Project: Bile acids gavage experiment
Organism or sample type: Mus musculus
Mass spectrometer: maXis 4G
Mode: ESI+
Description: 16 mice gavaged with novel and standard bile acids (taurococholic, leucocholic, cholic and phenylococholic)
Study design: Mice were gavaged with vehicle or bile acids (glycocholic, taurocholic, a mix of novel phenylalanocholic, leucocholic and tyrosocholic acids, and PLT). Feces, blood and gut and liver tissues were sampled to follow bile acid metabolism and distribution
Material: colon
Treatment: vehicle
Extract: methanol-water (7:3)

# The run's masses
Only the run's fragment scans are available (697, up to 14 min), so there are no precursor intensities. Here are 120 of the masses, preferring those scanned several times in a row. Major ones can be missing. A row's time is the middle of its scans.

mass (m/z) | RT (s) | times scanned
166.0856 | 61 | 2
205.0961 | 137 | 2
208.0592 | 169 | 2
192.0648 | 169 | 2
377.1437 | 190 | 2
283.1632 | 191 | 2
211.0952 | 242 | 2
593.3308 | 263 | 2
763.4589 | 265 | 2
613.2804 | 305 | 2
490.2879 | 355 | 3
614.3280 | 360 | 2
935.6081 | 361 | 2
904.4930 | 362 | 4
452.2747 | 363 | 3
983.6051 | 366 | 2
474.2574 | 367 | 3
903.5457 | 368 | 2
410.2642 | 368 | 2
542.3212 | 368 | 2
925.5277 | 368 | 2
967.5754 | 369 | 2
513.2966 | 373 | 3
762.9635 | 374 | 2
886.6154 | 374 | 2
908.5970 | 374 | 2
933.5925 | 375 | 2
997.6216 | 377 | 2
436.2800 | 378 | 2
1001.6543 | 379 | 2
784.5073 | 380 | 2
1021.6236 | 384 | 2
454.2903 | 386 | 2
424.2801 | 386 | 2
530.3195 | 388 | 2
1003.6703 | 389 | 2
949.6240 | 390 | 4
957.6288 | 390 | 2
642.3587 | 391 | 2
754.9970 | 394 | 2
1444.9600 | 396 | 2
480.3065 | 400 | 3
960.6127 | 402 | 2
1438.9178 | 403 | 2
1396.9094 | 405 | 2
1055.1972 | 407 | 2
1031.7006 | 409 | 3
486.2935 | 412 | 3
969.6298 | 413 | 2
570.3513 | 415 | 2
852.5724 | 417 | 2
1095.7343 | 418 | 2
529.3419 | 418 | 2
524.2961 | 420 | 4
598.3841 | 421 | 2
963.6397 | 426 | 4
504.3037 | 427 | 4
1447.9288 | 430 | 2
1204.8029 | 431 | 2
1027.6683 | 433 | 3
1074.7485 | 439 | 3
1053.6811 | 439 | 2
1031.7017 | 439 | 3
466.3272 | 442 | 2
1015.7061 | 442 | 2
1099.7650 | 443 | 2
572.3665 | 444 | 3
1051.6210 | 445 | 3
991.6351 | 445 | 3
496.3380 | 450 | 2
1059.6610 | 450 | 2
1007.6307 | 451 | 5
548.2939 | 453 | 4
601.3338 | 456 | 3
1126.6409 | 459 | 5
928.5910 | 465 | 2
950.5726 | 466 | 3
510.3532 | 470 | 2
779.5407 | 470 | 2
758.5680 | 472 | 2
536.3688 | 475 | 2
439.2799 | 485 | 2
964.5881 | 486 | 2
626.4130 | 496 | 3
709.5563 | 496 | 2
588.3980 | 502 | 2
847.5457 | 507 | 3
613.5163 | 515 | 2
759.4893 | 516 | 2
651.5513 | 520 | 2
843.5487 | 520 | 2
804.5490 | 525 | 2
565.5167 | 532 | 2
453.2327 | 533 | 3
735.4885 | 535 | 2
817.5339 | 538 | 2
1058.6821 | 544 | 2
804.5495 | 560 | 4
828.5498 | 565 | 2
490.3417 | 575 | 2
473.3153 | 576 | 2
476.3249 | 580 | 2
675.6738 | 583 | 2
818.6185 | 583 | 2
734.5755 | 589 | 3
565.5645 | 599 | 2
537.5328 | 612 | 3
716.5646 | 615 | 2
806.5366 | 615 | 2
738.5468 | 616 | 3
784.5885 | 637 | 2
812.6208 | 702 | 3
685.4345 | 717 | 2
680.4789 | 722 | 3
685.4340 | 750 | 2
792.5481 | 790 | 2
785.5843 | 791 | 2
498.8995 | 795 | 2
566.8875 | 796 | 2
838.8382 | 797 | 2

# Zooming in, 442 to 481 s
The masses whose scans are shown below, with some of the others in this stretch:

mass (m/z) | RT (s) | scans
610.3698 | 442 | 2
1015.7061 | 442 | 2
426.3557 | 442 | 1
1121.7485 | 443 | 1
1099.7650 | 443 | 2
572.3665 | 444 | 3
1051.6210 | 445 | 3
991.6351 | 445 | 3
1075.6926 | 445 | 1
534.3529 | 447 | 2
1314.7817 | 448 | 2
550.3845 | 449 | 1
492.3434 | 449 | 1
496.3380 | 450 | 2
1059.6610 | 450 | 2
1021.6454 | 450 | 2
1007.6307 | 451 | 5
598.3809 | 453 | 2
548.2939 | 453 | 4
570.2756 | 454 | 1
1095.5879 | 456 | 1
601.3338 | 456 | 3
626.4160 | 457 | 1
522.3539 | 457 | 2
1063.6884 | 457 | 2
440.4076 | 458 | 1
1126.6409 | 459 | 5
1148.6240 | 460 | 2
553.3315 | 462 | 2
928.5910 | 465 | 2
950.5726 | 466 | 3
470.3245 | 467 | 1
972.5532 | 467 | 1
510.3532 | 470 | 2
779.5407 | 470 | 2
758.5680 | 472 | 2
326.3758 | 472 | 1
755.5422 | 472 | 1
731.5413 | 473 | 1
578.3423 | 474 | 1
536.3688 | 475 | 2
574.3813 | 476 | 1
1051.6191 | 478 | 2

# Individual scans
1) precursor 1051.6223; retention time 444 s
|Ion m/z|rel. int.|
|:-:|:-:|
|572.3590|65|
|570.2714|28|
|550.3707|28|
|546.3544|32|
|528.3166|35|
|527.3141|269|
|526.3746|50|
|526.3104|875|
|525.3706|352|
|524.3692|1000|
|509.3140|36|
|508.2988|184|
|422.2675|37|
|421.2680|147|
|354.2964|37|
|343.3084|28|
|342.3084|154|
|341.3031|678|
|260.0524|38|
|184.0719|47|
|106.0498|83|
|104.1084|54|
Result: Ion formula probably C48H97N2O18P2+. Much of the strong signal is not assigned to this ion.

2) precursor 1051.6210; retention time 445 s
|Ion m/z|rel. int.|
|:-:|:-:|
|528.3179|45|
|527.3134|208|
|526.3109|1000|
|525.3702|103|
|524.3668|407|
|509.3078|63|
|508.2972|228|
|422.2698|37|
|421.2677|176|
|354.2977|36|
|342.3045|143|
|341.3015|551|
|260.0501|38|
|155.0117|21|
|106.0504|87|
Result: Ion formula probably C48H97N2O18P2+. A better scan would help confirm this. Much of the strong signal is not assigned to this ion.

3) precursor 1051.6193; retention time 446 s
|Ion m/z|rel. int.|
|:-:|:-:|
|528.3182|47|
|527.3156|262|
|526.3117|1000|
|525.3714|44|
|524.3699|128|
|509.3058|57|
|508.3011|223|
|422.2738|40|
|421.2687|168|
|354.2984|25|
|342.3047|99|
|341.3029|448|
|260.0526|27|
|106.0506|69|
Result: Ion formula C48H97N2O18P2+; adduct and structure open. Much of the strong signal is not assigned to this ion.

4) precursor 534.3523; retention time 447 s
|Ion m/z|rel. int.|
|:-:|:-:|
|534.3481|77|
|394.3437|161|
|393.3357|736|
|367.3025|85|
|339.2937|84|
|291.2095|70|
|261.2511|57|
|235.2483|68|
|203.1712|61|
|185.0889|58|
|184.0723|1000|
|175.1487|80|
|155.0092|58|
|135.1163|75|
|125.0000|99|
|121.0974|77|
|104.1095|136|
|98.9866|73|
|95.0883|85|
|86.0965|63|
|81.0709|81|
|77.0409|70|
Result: Neutral losses: C2H8NO4P to 393.3357. Ion formula probably C27H53NO7P+. Confidence 0.90. Class: Glycerophospholipids.

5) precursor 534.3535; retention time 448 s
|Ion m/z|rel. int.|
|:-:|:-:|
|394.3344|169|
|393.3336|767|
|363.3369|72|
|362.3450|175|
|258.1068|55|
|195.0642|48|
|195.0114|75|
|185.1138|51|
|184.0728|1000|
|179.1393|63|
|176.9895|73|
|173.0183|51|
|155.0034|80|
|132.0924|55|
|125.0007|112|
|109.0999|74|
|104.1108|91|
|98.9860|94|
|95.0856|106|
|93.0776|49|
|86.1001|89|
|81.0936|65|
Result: Ion formula C27H53NO7P+; adduct and structure open.

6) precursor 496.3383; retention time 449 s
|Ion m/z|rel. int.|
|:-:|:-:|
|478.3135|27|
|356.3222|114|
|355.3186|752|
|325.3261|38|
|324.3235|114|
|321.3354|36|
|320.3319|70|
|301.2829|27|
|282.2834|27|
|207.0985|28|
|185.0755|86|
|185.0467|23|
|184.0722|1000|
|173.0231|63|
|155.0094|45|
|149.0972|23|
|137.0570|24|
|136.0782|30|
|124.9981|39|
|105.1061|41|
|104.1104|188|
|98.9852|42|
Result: Ion formula C24H51NO7P+; adduct and structure open. A better scan would help confirm this. Confidence 0.96.

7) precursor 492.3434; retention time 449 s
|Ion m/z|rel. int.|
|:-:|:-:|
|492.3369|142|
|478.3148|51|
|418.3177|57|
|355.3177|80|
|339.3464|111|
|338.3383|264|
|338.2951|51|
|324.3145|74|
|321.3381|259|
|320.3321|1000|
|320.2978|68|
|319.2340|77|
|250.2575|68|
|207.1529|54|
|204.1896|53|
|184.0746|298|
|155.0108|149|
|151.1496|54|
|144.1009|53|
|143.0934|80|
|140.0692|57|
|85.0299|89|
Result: Ion formula probably C25H51NO6P+. Confidence 0.80. Class: Glycerophospholipids.

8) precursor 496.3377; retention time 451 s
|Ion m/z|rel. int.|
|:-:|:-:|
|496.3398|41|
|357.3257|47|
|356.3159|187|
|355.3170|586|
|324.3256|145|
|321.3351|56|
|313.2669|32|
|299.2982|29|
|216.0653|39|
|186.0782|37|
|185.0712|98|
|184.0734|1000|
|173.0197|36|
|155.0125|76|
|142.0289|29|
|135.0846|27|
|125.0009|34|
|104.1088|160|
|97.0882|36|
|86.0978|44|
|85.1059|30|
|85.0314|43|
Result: Ion formula C24H51NO7P+; adduct and structure open. A better scan would help confirm this. Confidence 0.97.

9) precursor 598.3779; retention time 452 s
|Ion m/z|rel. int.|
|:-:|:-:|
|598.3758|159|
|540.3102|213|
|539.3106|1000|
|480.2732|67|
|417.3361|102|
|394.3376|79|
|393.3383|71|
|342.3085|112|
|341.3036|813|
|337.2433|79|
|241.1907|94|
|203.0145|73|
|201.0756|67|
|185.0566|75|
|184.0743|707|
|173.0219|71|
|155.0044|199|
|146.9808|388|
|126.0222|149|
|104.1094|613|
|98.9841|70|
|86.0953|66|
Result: Likely the lipid LPC 22:2 (C30H58NO7P, [M+Na]+). Confidence 0.78.

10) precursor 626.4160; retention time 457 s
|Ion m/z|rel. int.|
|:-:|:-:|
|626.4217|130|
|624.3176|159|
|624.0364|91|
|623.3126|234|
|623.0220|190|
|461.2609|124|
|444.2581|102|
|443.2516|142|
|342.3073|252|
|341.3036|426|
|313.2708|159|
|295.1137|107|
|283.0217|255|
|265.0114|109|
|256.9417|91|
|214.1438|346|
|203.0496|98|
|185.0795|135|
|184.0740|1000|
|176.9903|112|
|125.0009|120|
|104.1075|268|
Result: Ion formula probably C34H61NO7P+.

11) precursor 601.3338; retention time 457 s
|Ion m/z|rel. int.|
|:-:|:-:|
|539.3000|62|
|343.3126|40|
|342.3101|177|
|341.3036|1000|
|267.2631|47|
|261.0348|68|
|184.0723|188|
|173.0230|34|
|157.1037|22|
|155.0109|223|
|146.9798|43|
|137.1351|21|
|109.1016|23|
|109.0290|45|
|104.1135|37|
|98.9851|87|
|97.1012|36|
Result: Likely the lipid LPI 18:0 (C27H53O12P, [M+H]+). Confidence 0.74.

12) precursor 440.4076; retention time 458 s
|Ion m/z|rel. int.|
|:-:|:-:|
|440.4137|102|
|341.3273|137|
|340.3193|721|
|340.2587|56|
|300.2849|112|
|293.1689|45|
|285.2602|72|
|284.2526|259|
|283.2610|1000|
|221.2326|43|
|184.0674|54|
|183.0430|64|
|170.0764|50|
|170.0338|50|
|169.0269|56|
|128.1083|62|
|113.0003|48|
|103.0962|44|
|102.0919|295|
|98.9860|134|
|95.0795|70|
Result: Ion formula C27H54NO3+; adduct and structure open. A better scan would help confirm this.

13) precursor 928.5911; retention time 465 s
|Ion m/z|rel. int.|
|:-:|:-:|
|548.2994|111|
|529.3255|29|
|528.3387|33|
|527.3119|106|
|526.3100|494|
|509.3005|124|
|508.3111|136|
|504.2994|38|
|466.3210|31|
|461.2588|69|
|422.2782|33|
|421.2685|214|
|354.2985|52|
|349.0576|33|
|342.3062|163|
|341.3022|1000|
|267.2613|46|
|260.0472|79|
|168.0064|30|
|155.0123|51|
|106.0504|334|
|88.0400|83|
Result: By mass alone: 106.0504 C3H8NO3+, 88.0400 C3H6NO2+.

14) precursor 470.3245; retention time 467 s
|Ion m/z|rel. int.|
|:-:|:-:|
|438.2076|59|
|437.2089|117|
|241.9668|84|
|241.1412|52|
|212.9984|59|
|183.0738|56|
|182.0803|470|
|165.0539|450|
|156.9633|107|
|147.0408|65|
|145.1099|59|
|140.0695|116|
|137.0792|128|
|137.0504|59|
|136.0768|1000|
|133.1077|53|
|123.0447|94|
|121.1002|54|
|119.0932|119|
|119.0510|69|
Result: By mass alone: 123.0447 C7H7O2+, 121.1002 C9H13+.

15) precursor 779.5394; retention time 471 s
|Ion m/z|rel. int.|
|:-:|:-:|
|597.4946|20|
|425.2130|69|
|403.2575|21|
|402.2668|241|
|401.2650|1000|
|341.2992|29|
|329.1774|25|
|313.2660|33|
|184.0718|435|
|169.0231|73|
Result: Ion formula probably C44H77NO8P+. Confidence 0.89. Class: Glycerophospholipids. The selected precursor is its M+1 isotope peak.

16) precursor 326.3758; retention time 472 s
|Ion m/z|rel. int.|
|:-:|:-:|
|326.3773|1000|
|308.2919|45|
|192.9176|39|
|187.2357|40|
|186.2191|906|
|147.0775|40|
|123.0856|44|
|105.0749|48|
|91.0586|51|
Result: [M]+ of C22H48N; a weak lead is Didecyl-dimethylammonium, CCCCCCCCCC[N+](C)(C)CCCCCCCCCC or something close to it.

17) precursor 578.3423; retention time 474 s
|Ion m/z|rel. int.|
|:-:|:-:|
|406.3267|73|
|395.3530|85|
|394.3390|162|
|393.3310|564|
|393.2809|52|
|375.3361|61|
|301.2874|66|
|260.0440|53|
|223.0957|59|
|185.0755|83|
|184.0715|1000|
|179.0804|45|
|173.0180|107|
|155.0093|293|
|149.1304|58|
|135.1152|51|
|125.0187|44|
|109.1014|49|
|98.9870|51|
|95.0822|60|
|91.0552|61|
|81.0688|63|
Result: Ion formula probably C28H53NO9P+. A better scan would help confirm this.

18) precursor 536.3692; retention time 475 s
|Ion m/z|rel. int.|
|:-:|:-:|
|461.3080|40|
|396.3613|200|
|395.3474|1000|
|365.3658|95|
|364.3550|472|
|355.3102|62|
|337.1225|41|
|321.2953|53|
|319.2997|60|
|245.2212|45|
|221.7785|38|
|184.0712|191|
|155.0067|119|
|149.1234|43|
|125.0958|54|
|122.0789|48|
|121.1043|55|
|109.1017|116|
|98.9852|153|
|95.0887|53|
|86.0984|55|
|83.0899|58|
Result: Ion formula probably C27H55NO7P+. A better scan would help confirm this.

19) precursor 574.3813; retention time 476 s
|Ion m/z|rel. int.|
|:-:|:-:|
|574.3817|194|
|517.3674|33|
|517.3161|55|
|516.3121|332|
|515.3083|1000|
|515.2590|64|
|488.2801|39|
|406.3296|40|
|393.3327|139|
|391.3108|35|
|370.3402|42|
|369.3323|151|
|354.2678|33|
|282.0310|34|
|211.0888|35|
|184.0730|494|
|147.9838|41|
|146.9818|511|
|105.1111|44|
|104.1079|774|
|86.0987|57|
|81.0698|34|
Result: Neutral losses: C3H9N to 515.3083. Likely formula C28H58NO7P ([M+Na]+, ion C28H58NNaO7P+). Confidence 0.93. Class: Glycerophospholipids.

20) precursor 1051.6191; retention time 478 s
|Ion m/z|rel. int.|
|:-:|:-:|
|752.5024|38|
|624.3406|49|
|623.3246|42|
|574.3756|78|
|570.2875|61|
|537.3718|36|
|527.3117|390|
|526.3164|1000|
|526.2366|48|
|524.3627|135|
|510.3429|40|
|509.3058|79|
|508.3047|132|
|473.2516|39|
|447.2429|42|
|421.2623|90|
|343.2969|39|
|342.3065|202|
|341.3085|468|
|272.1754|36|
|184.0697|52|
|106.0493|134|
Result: Ion formula C48H97N2O18P2+; adduct and structure open. Much of the strong signal is not assigned to this ion.

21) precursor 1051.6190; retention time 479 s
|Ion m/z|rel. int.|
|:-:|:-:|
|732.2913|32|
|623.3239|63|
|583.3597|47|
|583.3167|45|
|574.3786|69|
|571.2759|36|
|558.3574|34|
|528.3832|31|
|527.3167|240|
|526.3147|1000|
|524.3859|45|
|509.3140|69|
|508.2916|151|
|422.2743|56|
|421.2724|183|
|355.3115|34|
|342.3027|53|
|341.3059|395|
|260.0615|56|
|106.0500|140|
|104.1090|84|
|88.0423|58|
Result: Ion formula C48H97N2O18P2+; adduct and structure open. Much of the strong signal is not assigned to this ion.

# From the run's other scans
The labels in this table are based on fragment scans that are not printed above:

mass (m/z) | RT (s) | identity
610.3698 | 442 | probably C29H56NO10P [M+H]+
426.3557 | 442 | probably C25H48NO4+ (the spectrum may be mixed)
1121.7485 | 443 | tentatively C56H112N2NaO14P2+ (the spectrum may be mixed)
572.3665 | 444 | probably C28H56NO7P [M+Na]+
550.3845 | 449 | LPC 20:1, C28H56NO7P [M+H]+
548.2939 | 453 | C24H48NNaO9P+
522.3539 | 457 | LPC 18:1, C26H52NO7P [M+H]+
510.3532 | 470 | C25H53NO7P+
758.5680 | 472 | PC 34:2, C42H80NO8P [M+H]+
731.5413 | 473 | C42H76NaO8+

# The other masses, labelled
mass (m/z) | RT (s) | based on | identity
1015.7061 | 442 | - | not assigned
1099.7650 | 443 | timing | probably [2M+H]+ of the molecule that gives 572.3665 (C28H56NO7P)
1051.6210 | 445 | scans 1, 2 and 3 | tentatively C48H97N2O18P2+ (the spectrum may be mixed)
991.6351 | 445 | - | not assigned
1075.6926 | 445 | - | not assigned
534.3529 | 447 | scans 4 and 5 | tentatively C27H53NO7P+
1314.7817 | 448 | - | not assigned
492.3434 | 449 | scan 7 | tentatively C25H51NO6P+
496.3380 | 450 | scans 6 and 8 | probably C24H51NO7P+
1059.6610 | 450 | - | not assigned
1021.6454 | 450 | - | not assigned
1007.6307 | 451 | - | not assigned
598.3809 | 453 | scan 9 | likely LPC 22:2, C30H58NO7P [M+Na]+
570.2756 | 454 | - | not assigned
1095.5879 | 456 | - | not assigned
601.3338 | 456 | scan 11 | likely LPI 18:0, C27H53O12P [M+H]+
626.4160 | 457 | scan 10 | tentatively C34H61NO7P+
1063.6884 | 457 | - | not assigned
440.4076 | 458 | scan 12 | probably C27H54NO3+
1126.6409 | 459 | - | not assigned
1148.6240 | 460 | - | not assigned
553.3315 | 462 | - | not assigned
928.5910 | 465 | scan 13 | not assigned
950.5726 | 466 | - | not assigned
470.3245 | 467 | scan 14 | not assigned
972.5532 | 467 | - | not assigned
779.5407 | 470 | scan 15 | perhaps an isotope peak of C44H77NO8P+
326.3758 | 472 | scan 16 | tentatively Didecyl-dimethylammonium or an isomer, C22H48N [M]+, usually a lab contaminant
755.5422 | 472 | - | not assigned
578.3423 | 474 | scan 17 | tentatively C28H53NO9P+
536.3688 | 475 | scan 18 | tentatively C27H55NO7P+
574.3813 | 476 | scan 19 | probably C28H58NO7P [M+Na]+
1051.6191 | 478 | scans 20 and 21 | probably C48H97N2O18P2+ (the spectrum may be mixed)

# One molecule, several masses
- At 444 s, 2 masses probably come from one molecule, C28H56NO7P: 572.3665 [M+Na]+ and 1099.7650 [2M+H]+.